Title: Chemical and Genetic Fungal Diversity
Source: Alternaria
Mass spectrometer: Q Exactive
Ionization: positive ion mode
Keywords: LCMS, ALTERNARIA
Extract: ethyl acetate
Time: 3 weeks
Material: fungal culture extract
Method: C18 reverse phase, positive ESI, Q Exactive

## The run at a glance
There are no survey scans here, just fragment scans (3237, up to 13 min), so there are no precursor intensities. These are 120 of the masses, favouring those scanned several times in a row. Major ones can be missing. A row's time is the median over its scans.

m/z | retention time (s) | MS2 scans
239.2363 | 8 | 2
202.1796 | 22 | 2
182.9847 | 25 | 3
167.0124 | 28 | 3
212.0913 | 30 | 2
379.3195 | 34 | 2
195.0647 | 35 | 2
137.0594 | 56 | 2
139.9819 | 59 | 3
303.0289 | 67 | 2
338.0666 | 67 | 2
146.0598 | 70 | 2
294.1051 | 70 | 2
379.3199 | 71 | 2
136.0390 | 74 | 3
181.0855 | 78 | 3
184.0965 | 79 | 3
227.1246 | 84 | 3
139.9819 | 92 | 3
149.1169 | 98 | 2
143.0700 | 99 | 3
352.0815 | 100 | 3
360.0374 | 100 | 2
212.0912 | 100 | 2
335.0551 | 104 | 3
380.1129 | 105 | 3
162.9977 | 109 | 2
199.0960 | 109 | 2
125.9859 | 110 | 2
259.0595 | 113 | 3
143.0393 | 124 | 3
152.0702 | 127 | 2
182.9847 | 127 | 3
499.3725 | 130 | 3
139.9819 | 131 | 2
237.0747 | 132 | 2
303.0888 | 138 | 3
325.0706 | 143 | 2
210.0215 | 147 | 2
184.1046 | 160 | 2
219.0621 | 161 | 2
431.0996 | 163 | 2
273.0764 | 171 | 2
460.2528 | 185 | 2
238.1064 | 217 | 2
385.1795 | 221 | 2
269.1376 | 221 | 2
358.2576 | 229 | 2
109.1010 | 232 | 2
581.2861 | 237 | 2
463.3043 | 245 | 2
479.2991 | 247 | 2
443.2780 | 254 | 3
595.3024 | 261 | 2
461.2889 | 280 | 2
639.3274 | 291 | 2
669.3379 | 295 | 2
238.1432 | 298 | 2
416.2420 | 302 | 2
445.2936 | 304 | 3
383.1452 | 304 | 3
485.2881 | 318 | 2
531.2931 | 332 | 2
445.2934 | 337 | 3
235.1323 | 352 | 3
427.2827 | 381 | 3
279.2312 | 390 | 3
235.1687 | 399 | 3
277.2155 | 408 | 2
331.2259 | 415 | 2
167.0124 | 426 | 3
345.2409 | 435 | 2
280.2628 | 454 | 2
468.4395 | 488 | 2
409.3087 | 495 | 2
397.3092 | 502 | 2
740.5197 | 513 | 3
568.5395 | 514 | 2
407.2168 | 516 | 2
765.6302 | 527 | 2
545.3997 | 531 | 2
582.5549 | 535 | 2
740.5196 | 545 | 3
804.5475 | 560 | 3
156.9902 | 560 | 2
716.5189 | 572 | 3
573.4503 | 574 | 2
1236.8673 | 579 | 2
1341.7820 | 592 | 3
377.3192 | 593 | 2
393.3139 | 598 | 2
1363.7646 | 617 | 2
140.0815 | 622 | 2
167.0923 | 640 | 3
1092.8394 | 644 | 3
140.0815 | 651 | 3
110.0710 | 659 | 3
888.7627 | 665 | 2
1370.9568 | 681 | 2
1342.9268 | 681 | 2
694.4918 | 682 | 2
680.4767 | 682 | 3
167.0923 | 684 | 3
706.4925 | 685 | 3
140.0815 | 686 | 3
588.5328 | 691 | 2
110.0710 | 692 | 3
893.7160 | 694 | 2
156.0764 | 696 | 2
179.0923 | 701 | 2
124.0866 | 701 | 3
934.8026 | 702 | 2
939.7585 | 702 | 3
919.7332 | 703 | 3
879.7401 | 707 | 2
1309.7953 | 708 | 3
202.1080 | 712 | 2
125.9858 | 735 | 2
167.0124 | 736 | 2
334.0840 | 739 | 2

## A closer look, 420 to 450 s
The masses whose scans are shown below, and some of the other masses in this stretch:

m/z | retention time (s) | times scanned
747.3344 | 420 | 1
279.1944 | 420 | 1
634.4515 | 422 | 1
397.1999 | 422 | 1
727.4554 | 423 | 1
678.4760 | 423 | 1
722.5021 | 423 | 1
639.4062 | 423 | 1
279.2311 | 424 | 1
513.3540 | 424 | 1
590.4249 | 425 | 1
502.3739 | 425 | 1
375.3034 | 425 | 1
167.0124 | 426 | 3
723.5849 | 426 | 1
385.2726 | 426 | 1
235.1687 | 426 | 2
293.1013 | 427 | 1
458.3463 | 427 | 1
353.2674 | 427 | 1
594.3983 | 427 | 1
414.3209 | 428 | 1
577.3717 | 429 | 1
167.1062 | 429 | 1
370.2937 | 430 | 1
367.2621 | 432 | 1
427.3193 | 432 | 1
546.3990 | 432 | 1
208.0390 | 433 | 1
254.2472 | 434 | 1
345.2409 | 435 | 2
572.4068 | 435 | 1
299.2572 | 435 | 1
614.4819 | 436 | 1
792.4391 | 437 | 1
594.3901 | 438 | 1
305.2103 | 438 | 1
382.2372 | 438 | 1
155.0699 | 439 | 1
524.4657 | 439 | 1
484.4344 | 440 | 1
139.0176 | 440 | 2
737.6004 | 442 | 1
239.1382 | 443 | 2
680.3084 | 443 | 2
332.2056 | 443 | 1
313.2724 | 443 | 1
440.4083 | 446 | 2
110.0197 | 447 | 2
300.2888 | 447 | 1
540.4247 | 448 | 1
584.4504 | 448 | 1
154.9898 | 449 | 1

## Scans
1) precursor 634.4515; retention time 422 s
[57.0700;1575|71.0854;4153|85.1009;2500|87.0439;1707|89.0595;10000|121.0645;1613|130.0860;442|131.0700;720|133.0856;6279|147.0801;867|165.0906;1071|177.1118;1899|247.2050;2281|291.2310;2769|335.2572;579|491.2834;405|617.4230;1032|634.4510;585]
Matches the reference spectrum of Nonoxynol-9. Formula C33H60O10, ion [M+NH4]+, structure CCCCCCCCCc1ccc(OCCOCCOCCOCCOCCOCCOCCOCCOCCO)cc1.
Assigned peaks: 634.4510 C33H64NO10+ (precursor) | 617.4230 C33H61O10+ (NH3 lost) | 491.2834 C24H43O10+ | 335.2572 C21H35O3+ | 291.2310 C19H31O2+ | 247.2050 C17H27O+ | 177.1118 C8H17O4+ | 165.0906 C10H13O2+ | 147.0801 C10H11O+ | 133.0856 C6H13O3+ | 131.0700 C6H11O3+ | 121.0645 C8H9O+ | 89.0595 C4H9O2+ | 87.0439 C4H7O2+ | 85.1009 C6H13+ | 71.0854 C5H11+ | 57.0700 C4H9+

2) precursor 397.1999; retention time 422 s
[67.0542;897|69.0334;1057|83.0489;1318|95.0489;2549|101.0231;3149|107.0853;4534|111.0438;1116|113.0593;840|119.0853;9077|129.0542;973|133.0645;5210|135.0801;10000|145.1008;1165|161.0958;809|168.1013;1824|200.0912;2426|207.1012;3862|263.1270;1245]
Likely formula C24H28O5 ([M+H]+, ion C24H29O5+).
Assigned peaks: 263.1270 C15H19O4+ | 207.1012 C12H15O3+ | 161.0958 C11H13O+ | 145.1008 C11H13+ | 135.0801 C9H11O+ | 133.0645 C9H9O+ | 129.0542 C6H9O3+ | 119.0853 C9H11+ | 113.0593 C6H9O2+ | 111.0438 C6H7O2+ | 107.0853 C8H11+ | 101.0231 C4H5O3+ | 95.0489 C6H7O+ | 83.0489 C5H7O+ | 69.0334 C4H5O+ | 67.0542 C5H7+

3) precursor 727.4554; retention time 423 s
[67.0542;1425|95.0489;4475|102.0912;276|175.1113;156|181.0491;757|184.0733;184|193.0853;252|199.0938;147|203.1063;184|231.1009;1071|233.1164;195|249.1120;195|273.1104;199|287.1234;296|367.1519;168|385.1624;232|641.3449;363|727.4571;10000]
[M+Na]+ of C37H68O12; a weak lead is CCCCCCCCCc1ccc(OCCOCCOCCOCCOCCOCCOCCOCCOCCOCCOCCO)cc1 or something close to it. This ion alone may not settle the call.
Assigned peaks: 727.4571 C37H68NaO12+ (precursor) | 273.1104 C16H17O4+ | 249.1120 C14H17O4+ | 233.1164 C14H17O3+ | 231.1009 C14H15O3+ | 203.1063 C13H15O2+ | 193.0853 C11H13O3+ | 181.0491 C9H9O4+ | 95.0489 C6H7O+ | 67.0542 C5H7+

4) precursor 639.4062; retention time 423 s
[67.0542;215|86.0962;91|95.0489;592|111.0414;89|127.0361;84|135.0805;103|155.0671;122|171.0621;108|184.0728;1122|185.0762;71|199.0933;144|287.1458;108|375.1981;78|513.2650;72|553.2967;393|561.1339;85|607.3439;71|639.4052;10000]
Elutes with scan 1, and the two masses fit one molecule, C33H60O10, as [M+NH4]+ there and [M+Na]+ here. From this scan alone: By mass alone: 135.0805 C9H11O+, 95.0489 C6H7O+, 86.0962 C5H12N+, 67.0542 C5H7+. Candidate ion formulas, none certain: C33H60NaO10+ 0.22. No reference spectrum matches.

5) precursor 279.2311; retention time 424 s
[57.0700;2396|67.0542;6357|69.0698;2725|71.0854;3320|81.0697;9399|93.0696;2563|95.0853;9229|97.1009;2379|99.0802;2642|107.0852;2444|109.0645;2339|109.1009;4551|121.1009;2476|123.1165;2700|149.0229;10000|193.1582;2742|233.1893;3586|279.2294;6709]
Mass differences fit C2H6O to 233.1893. By mass alone: 123.1165 C9H15+, 121.1009 C9H13+, 109.1009 C8H13+, 109.0645 C7H9O+, 107.0852 C8H11+, 99.0802 C6H11O+, 97.1009 C7H13+, 95.0853 C7H11+, 93.0696 C7H9+, 81.0697 C6H9+, 71.0854 C5H11+, 69.0698 C5H9+, 67.0542 C5H7+, 57.0700 C4H9+. No formula scored well. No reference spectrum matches.

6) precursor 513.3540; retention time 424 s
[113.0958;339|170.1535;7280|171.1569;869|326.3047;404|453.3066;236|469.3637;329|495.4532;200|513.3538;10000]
Composition C30H50NaO5+; not identified further. This ion alone may not settle the call.

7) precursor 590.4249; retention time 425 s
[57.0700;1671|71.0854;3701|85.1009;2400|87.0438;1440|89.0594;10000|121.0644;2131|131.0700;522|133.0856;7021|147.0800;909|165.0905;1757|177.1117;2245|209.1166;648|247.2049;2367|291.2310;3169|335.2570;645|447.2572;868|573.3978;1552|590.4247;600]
[M+NH4]+ of C31H56O9; a weak lead is CCCCCCCCCc1ccc(OCCOCCOCCOCCOCCOCCOCCOCCO)cc1 or something close to it. Likely class: Phenol ethers.
Candidates for C31H56O9 [M+NH4]+, with the chance of each: CCCCCCCCCc1ccc(OCCOCCOCCOCCOCCOCCOCCOCCO)cc1, p=0.30 | CCCCCCC(C)(C)c1ccc(OCCOCCOCCOCCOCCOCCOCCOCCO)cc1, p=0.20 | not listed, p=0.50
Assigned peaks: 590.4247 C31H60NO9+ (precursor) | 573.3978 C31H57O9+ (NH3 lost) | 447.2572 C22H39O9+ | 291.2310 C19H31O2+ | 247.2049 C17H27O+ | 209.1166 C12H17O3+ | 165.0905 C10H13O2+ | 147.0800 C10H11O+ | 131.0700 C6H11O3+ | 121.0644 C8H9O+ | 87.0438 C4H7O2+ | 85.1009 C6H13+ | 71.0854 C5H11+ | 57.0700 C4H9+

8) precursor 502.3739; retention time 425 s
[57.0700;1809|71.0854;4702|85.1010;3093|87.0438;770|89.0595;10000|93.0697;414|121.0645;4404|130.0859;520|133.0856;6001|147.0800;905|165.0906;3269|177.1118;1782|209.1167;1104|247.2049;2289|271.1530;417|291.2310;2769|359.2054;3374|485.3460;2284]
Likely formula C27H48O7 ([M+NH4]+, ion C27H52NO7+).
Candidates for C27H48O7 [M+NH4]+, with the chance of each: CCCCCCC(C)(C)c1ccc(OCCOCCOCCOCCOCCOCCO)cc1, p=0.21 | CCCCCCCCCc1ccc(OCCOCCOCCOCCOCCOCCO)cc1, p=0.14 | not listed, p=0.65
Assigned peaks: 485.3460 C27H49O7+ (NH3 lost) | 359.2054 C18H31O7+ | 271.1530 C14H23O5+ | 247.2049 C17H27O+ | 209.1167 C12H17O3+ | 165.0906 C10H13O2+ | 147.0800 C10H11O+ | 121.0645 C8H9O+ | 93.0697 C7H9+ | 87.0438 C4H7O2+ | 85.1010 C6H13+ | 71.0854 C5H11+ | 57.0700 C4H9+

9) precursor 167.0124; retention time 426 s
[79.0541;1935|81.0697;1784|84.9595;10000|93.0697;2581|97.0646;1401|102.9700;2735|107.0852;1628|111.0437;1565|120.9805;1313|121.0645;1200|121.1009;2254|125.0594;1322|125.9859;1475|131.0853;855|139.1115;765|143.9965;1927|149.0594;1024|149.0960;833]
Tentative composition C11H3O2+. Possibly formed in the source.

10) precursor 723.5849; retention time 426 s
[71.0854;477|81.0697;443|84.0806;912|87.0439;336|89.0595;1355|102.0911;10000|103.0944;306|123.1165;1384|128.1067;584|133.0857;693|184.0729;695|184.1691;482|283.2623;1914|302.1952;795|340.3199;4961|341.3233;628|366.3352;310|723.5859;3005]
Tentative composition C42H79N2O7+. A better scan would help confirm this.
Candidates for C42H78N2O7 [M+H]+, with the chance of each: CCCCCCCCCCCCCCCC(=O)OCCN1C(C)(C)CC(OC(=O)CCC(=O)OC2CC(C)(C)N(CCO)C(C)(C)C2)CC1(C)C (in silico), p=0.12 | not listed, p=0.88
Assigned peaks: 723.5859 C42H79N2O7+ (precursor) | 340.3199 C21H42NO2+ | 302.1952 C15H28NO5+ | 283.2623 C18H35O2+ | 184.1691 C11H22NO+ | 128.1067 C7H14NO+ | 123.1165 C9H15+ | 102.0911 C5H12NO+ | 84.0806 C5H10N+ | 81.0697 C6H9+ | 71.0854 C5H11+

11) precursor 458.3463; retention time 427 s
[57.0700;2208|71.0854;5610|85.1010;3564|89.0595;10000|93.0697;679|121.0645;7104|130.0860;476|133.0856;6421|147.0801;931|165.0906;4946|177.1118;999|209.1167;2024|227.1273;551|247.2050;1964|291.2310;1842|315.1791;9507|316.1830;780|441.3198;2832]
Likely formula C25H44O6 ([M+NH4]+, ion C25H48NO6+). Likely class: Benzene and substituted derivatives.
Candidates for C25H44O6 [M+NH4]+, with the chance of each: CCCCCCC(C)(C)c1ccc(OCCOCCOCCOCCOCCO)cc1, p=0.28 | CCCCCCCCCc1ccc(OCCOCCOCCOCCOCCO)cc1, p=0.14 | not listed, p=0.58
Assigned peaks: 441.3198 C25H45O6+ (NH3 lost) | 315.1791 C16H27O6+ | 247.2050 C17H27O+ | 227.1273 C12H19O4+ | 209.1167 C12H17O3+ | 165.0906 C10H13O2+ | 147.0801 C10H11O+ | 121.0645 C8H9O+ | 93.0697 C7H9+ | 85.1010 C6H13+ | 71.0854 C5H11+ | 57.0700 C4H9+

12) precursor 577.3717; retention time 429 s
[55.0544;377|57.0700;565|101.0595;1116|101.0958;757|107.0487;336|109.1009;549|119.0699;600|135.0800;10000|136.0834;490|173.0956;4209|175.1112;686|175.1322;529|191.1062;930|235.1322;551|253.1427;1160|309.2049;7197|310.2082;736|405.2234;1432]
Likely formula C33H52O8 ([M+H]+, ion C33H53O8+).
Candidates for C33H52O8 [M+H]+, with the chance of each: CCCCOCCOCC(O)COc1ccc(C(C)(C)c2ccc(OCC(O)COCCOCCCC)cc2)cc1 (in silico), p=0.17 | not listed, p=0.83
Assigned peaks: 309.2049 C18H29O4+ | 253.1427 C14H21O4+ | 235.1322 C14H19O3+ | 191.1062 C12H15O2+ | 175.1322 C9H19O3+ | 175.1112 C12H15O+ | 173.0956 C12H13O+ | 135.0800 C9H11O+ | 119.0699 C5H11O3+ | 109.1009 C8H13+ | 101.0958 C6H13O+ | 101.0595 C5H9O2+ | 57.0700 C4H9+

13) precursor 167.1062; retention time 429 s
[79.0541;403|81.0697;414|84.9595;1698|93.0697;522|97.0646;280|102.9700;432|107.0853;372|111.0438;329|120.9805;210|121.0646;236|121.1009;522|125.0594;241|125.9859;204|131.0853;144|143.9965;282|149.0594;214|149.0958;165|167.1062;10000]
Composition C10H15O2+; not identified further.
Assigned peaks: 167.1062 C10H15O2+ (precursor) | 149.0958 C10H13O+ (H2O lost) | 131.0853 C10H11+ (2 H2O lost) | 125.0594 C7H9O2+ (C3H6 lost) | 121.1009 C9H13+ (CH2O2 lost) | 121.0646 C8H9O+ (C2H6O lost) | 111.0438 C6H7O2+ (C4H8 lost) | 107.0853 C8H11+ (C2H4O2 lost) | 97.0646 C6H9O+ (C4H6O lost) | 93.0697 C7H9+ (C3H6O2 lost) | 81.0697 C6H9+ (C4H6O2 lost) | 79.0541 C6H7+ (C4H8O2 lost)

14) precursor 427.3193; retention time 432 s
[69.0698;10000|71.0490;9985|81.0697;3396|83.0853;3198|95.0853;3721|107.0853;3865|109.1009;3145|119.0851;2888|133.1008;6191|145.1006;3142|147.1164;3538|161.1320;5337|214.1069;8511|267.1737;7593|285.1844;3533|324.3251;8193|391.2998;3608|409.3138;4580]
By mass alone: 161.1320 C12H17+, 147.1164 C11H15+, 145.1006 C11H13+, 133.1008 C10H13+, 119.0851 C9H11+, 109.1009 C8H13+, 107.0853 C8H11+, 95.0853 C7H11+, 83.0853 C6H11+, 81.0697 C6H9+, 71.0490 C4H7O+, 69.0698 C5H9+. No formula scored well. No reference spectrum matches.

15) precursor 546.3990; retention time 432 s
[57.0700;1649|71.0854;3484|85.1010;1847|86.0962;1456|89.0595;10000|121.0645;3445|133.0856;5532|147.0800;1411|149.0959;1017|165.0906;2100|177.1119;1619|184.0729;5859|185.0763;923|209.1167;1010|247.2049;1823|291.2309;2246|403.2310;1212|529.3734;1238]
Mass differences fit NH3 to 529.3734. By mass alone: 149.0959 C10H13O+, 133.0856 C6H13O3+, 121.0645 C8H9O+, 89.0595 C4H9O2+, 86.0962 C5H12N+, 85.1010 C6H13+, 71.0854 C5H11+, 57.0700 C4H9+. Commonly read as 133.0856 (polyethylene glycol unit), 89.0595 (polyethylene glycol unit), though other structures fit. No formula scored well. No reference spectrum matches.

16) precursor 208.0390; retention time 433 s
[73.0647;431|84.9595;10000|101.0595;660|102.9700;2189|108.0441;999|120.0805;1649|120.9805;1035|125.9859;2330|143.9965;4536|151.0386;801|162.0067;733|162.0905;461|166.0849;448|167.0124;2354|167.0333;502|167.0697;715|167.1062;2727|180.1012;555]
Likely calcium adduct ion: CaC7H10N3O2+. A better scan would help confirm this.

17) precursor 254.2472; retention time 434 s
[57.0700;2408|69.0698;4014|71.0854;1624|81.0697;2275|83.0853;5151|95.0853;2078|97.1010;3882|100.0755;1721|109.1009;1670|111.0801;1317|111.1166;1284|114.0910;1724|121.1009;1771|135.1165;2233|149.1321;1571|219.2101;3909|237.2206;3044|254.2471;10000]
Likely formula C16H31NO ([M+H]+, ion C16H32NO+).
Assigned peaks: 254.2471 C16H32NO+ (precursor) | 237.2206 C16H29O+ (NH3 lost) | 219.2101 C16H27+ (H2O + NH3 lost) | 135.1165 C10H15+ | 121.1009 C9H13+ | 114.0910 C6H12NO+ | 111.1166 C8H15+ | 111.0801 C7H11O+ | 109.1009 C8H13+ | 100.0755 C5H10NO+ | 97.1010 C7H13+ | 95.0853 C7H11+ | 83.0853 C6H11+ | 81.0697 C6H9+ | 71.0854 C5H11+ | 69.0698 C5H9+ | 57.0700 C4H9+

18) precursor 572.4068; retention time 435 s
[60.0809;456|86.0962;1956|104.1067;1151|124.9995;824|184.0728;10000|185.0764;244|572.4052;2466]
Tentatively the lipid LPC 23:2 or its isomer PC O-23:2 (C31H60NO7P, [M+H-H2O]+).
Assigned peaks: 572.4052 C31H59NO6P+ (precursor) | 184.0728 C5H15NO4P+ | 124.9995 C2H6O4P+ | 104.1067 C5H14NO+ | 86.0962 C5H12N+ | 60.0809 C3H10N+

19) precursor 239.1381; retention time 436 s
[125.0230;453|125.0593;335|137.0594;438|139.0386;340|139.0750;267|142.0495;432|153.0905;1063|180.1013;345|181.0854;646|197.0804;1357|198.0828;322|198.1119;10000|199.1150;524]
Tentative composition C12H19N2O3+.
Assigned peaks: 198.1119 C10H16NO3+ (C2H3N lost) | 181.0854 C10H13O3+ (C2H6N2 lost) | 153.0905 C9H13O2+ (C3H6N2O lost) | 142.0495 C6H8NO3+ (C6H11N lost) | 137.0594 C8H9O2+ | 125.0230 C6H5O3+

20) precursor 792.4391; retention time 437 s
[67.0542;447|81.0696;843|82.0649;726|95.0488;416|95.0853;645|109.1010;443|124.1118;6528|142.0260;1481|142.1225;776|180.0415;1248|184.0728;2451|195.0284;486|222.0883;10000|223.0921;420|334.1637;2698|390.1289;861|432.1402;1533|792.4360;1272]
By mass alone: 142.1225 C8H16NO+, 124.1118 C8H14N+, 95.0853 C7H11+, 82.0649 C5H8N+, 81.0696 C6H9+. No formula scored well. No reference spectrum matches.

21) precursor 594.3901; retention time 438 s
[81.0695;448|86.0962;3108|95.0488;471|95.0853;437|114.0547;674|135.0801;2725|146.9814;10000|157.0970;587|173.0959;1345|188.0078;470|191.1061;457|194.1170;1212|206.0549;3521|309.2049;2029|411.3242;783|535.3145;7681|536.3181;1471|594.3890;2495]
Tentative composition C31H58NNaO6P+.
Assigned peaks: 594.3890 C31H58NNaO6P+ (precursor) | 535.3145 C28H49NaO6P+ (C3H9N lost) | 411.3242 C28H43O2+ | 206.0549 C5H14NNaO4P+ | 194.1170 C11H16NO2+ | 191.1061 C12H15O2+ | 188.0078 C4H8NNaO4P+ | 173.0959 C12H13O+ | 146.9814 C2H5NaO4P+ | 135.0801 C9H11O+ | 114.0547 C5H8NO2+ | 95.0853 C7H11+ | 95.0488 C6H7O+ | 86.0962 C5H12N+ | 81.0695 C6H9+

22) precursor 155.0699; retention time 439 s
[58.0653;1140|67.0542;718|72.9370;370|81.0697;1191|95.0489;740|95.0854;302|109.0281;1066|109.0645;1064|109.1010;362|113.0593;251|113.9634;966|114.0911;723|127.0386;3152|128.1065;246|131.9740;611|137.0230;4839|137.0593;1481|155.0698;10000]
Likely formula C8H10O3 ([M+H]+, ion C8H11O3+).
Assigned peaks: 155.0698 C8H11O3+ (precursor) | 137.0593 C8H9O2+ (H2O lost) | 127.0386 C6H7O3+ (C2H4 lost) | 113.0593 C6H9O2+ (C2H2O lost) | 109.0645 C7H9O+ (CH2O2 lost) | 109.0281 C6H5O2+ (C2H6O lost) | 95.0489 C6H7O+ (C2H4O2 lost) | 81.0697 C6H9+ (C2H2O3 lost) | 67.0542 C5H7+ (C3H4O3 lost)

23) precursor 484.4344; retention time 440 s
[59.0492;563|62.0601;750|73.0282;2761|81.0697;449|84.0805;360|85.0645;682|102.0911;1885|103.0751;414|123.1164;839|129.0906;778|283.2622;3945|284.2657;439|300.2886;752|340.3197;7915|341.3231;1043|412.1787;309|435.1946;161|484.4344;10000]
Tentative composition C29H58NO4+.
Assigned peaks: 484.4344 C29H58NO4+ (precursor) | 340.3197 C21H42NO2+ | 300.2886 C18H38NO2+ | 283.2622 C18H35O2+ | 129.0906 C7H13O2+ | 123.1164 C9H15+ | 103.0751 C5H11O2+ | 102.0911 C5H12NO+ | 85.0645 C5H9O+ | 84.0805 C5H10N+ | 81.0697 C6H9+ | 73.0282 C3H5O2+ | 62.0601 C2H8NO+ | 59.0492 C3H7O+

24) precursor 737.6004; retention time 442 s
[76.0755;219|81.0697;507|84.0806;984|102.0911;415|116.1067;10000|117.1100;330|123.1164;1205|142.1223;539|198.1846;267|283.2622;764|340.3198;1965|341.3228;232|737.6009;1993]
By mass alone: 142.1223 C8H16NO+, 123.1164 C9H15+, 116.1067 C6H14NO+, 84.0806 C5H10N+, 81.0697 C6H9+. Candidate ion formulas, none certain: C43H81N2O7+ 0.44. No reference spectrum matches.

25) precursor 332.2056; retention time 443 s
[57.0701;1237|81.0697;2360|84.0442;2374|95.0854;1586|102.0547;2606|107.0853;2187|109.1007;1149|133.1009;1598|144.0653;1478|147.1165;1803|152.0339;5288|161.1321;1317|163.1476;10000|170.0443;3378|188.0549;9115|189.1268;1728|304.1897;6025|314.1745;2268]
By mass alone: 163.1476 C12H19+, 161.1321 C12H17+, 147.1165 C11H15+, 144.0653 C6H10NO3+, 133.1009 C10H13+, 109.1007 C8H13+, 107.0853 C8H11+, 102.0547 C4H8NO2+, 95.0854 C7H11+, 84.0442 C4H6NO+, 81.0697 C6H9+, 57.0701 C4H9+. Commonly read as 84.0442 (glutamate or glutamine fragment), though other structures fit. No formula scored well. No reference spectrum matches.

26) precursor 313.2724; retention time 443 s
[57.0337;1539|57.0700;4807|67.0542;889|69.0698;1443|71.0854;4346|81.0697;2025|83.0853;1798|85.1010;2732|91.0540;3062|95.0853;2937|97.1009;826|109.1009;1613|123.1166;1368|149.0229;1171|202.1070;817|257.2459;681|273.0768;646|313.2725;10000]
Tentatively the lipid MG 16:0 (C19H38O4, [M+H-H2O]+).
Assigned peaks: 313.2725 C19H37O3+ (precursor) | 257.2459 C16H33O2+ (C3H4O lost) | 123.1166 C9H15+ | 109.1009 C8H13+ | 97.1009 C7H13+ | 95.0853 C7H11+ | 91.0540 C7H7+ | 85.1010 C6H13+ | 83.0853 C6H11+ | 81.0697 C6H9+ | 71.0854 C5H11+ | 69.0698 C5H9+ | 67.0542 C5H7+ | 57.0700 C4H9+ | 57.0337 C3H5O+

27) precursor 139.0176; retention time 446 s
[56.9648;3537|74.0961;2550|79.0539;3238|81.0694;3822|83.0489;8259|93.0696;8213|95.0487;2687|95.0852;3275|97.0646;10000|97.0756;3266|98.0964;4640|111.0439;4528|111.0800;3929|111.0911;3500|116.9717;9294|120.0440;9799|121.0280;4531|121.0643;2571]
No formula scored well. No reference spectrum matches.

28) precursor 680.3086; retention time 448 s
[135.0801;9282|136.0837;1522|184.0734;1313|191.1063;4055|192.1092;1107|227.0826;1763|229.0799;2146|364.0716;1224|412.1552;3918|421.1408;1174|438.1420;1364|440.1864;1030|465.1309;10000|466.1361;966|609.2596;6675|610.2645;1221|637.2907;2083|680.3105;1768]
By mass alone: 135.0801 C9H11O+. No formula scored well. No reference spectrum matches.

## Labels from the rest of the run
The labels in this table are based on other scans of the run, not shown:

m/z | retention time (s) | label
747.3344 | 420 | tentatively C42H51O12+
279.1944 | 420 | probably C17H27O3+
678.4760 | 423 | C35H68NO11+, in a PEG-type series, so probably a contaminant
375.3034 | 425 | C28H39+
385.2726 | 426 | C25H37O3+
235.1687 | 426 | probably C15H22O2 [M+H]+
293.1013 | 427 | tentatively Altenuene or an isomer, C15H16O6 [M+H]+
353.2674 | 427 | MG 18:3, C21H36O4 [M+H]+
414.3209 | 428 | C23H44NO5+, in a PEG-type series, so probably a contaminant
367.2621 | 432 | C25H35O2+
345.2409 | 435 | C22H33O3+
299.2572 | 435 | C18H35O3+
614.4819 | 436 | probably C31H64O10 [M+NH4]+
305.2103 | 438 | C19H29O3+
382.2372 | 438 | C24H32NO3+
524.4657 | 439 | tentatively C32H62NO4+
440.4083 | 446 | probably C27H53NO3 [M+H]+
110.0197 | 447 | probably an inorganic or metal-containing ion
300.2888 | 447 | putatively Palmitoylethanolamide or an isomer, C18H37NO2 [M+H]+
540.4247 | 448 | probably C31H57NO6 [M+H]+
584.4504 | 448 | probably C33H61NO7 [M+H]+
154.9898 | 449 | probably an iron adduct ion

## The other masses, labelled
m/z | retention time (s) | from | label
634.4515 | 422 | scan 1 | putatively Nonoxynol-9, C33H60O10 [M+NH4]+, usually a lab contaminant
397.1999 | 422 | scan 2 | probably C24H28O5 [M+H]+
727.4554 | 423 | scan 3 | tentatively CCCCCCCCCc1ccc(OCCOCCOCCOCCOCCOCCOCCOCCOCCOCCOCCO)cc1 or an isomer, C37H68O12 [M+Na]+, usually a lab contaminant
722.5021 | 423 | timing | probably [M+NH4]+ of the molecule that gives 727.4554 (C37H68O12), usually a lab contaminant
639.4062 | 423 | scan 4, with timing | probably [M+Na]+ of the molecule that gives 634.4515 (putatively Nonoxynol-9), usually a lab contaminant
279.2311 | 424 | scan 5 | unlabelled
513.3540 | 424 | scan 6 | probably C30H50NaO5+
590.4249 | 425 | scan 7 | tentatively CCCCCCCCCc1ccc(OCCOCCOCCOCCOCCOCCOCCOCCO)cc1 or an isomer, C31H56O9 [M+NH4]+, usually a lab contaminant
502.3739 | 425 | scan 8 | probably C27H48O7 [M+NH4]+, in a PEG-type series, so probably a contaminant
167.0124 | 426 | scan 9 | tentatively C11H3O2+
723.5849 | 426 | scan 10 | tentatively C42H79N2O7+
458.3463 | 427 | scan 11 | probably C25H44O6 [M+NH4]+, in a PEG-type series, so probably a contaminant
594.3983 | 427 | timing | probably [M+NH4]+ of the molecule that gives 577.3717 (C33H52O8)
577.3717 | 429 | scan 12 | probably C33H52O8 [M+H]+
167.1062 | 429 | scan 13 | C10H15O2+
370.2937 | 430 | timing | probably [M+NH4]+ of the molecule that gives 353.2674 (MG 18:3)
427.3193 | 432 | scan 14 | unlabelled
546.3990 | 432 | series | probably an ethoxylated polymer, one of a series with steps of C2H4O
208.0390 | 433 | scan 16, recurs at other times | probably a calcium adduct ion (perhaps background, or a peak's tail)
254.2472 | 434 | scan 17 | probably C16H31NO [M+H]+
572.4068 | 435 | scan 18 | tentatively LPC 23:2 or its isomer PC O-23:2, C31H60NO7P [M+H-H2O]+
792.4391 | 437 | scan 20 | unlabelled
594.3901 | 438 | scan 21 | tentatively C31H58NNaO6P+
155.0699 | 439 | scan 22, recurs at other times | probably C8H10O3 [M+H]+ (perhaps background, or a peak's tail)
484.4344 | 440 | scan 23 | tentatively C29H58NO4+
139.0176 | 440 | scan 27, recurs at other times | unlabelled (perhaps background, or a peak's tail)
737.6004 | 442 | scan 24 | unlabelled
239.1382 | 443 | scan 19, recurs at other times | tentatively C12H19N2O3+ (perhaps background, or a peak's tail)
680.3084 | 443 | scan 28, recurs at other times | unlabelled (perhaps background, or a peak's tail)
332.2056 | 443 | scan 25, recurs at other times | unlabelled (perhaps background, or a peak's tail)
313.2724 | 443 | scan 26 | tentatively MG 16:0, C19H38O4 [M+H-H2O]+

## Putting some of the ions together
- At 422 s, 2 masses probably come from one molecule, putatively Nonoxynol-9 (C33H60O10), usually a lab contaminant: 634.4515 [M+NH4]+ and 639.4062 [M+Na]+.
- At 423 s, 2 masses probably come from one molecule, tentatively CCCCCCCCCc1ccc(OCCOCCOCCOCCOCCOCCOCCOCCOCCOCCOCCO)cc1 or an isomer (C37H68O12), usually a lab contaminant: 727.4554 [M+Na]+ and 722.5021 [M+NH4]+.
- At 427 s, 2 masses probably come from one molecule, MG 18:3 (C21H36O4): 353.2674 [M+H]+ and 370.2937 [M+NH4]+.
- At 429 s, 2 masses probably come from one molecule, C33H52O8: 577.3717 [M+H]+ and 594.3983 [M+NH4]+.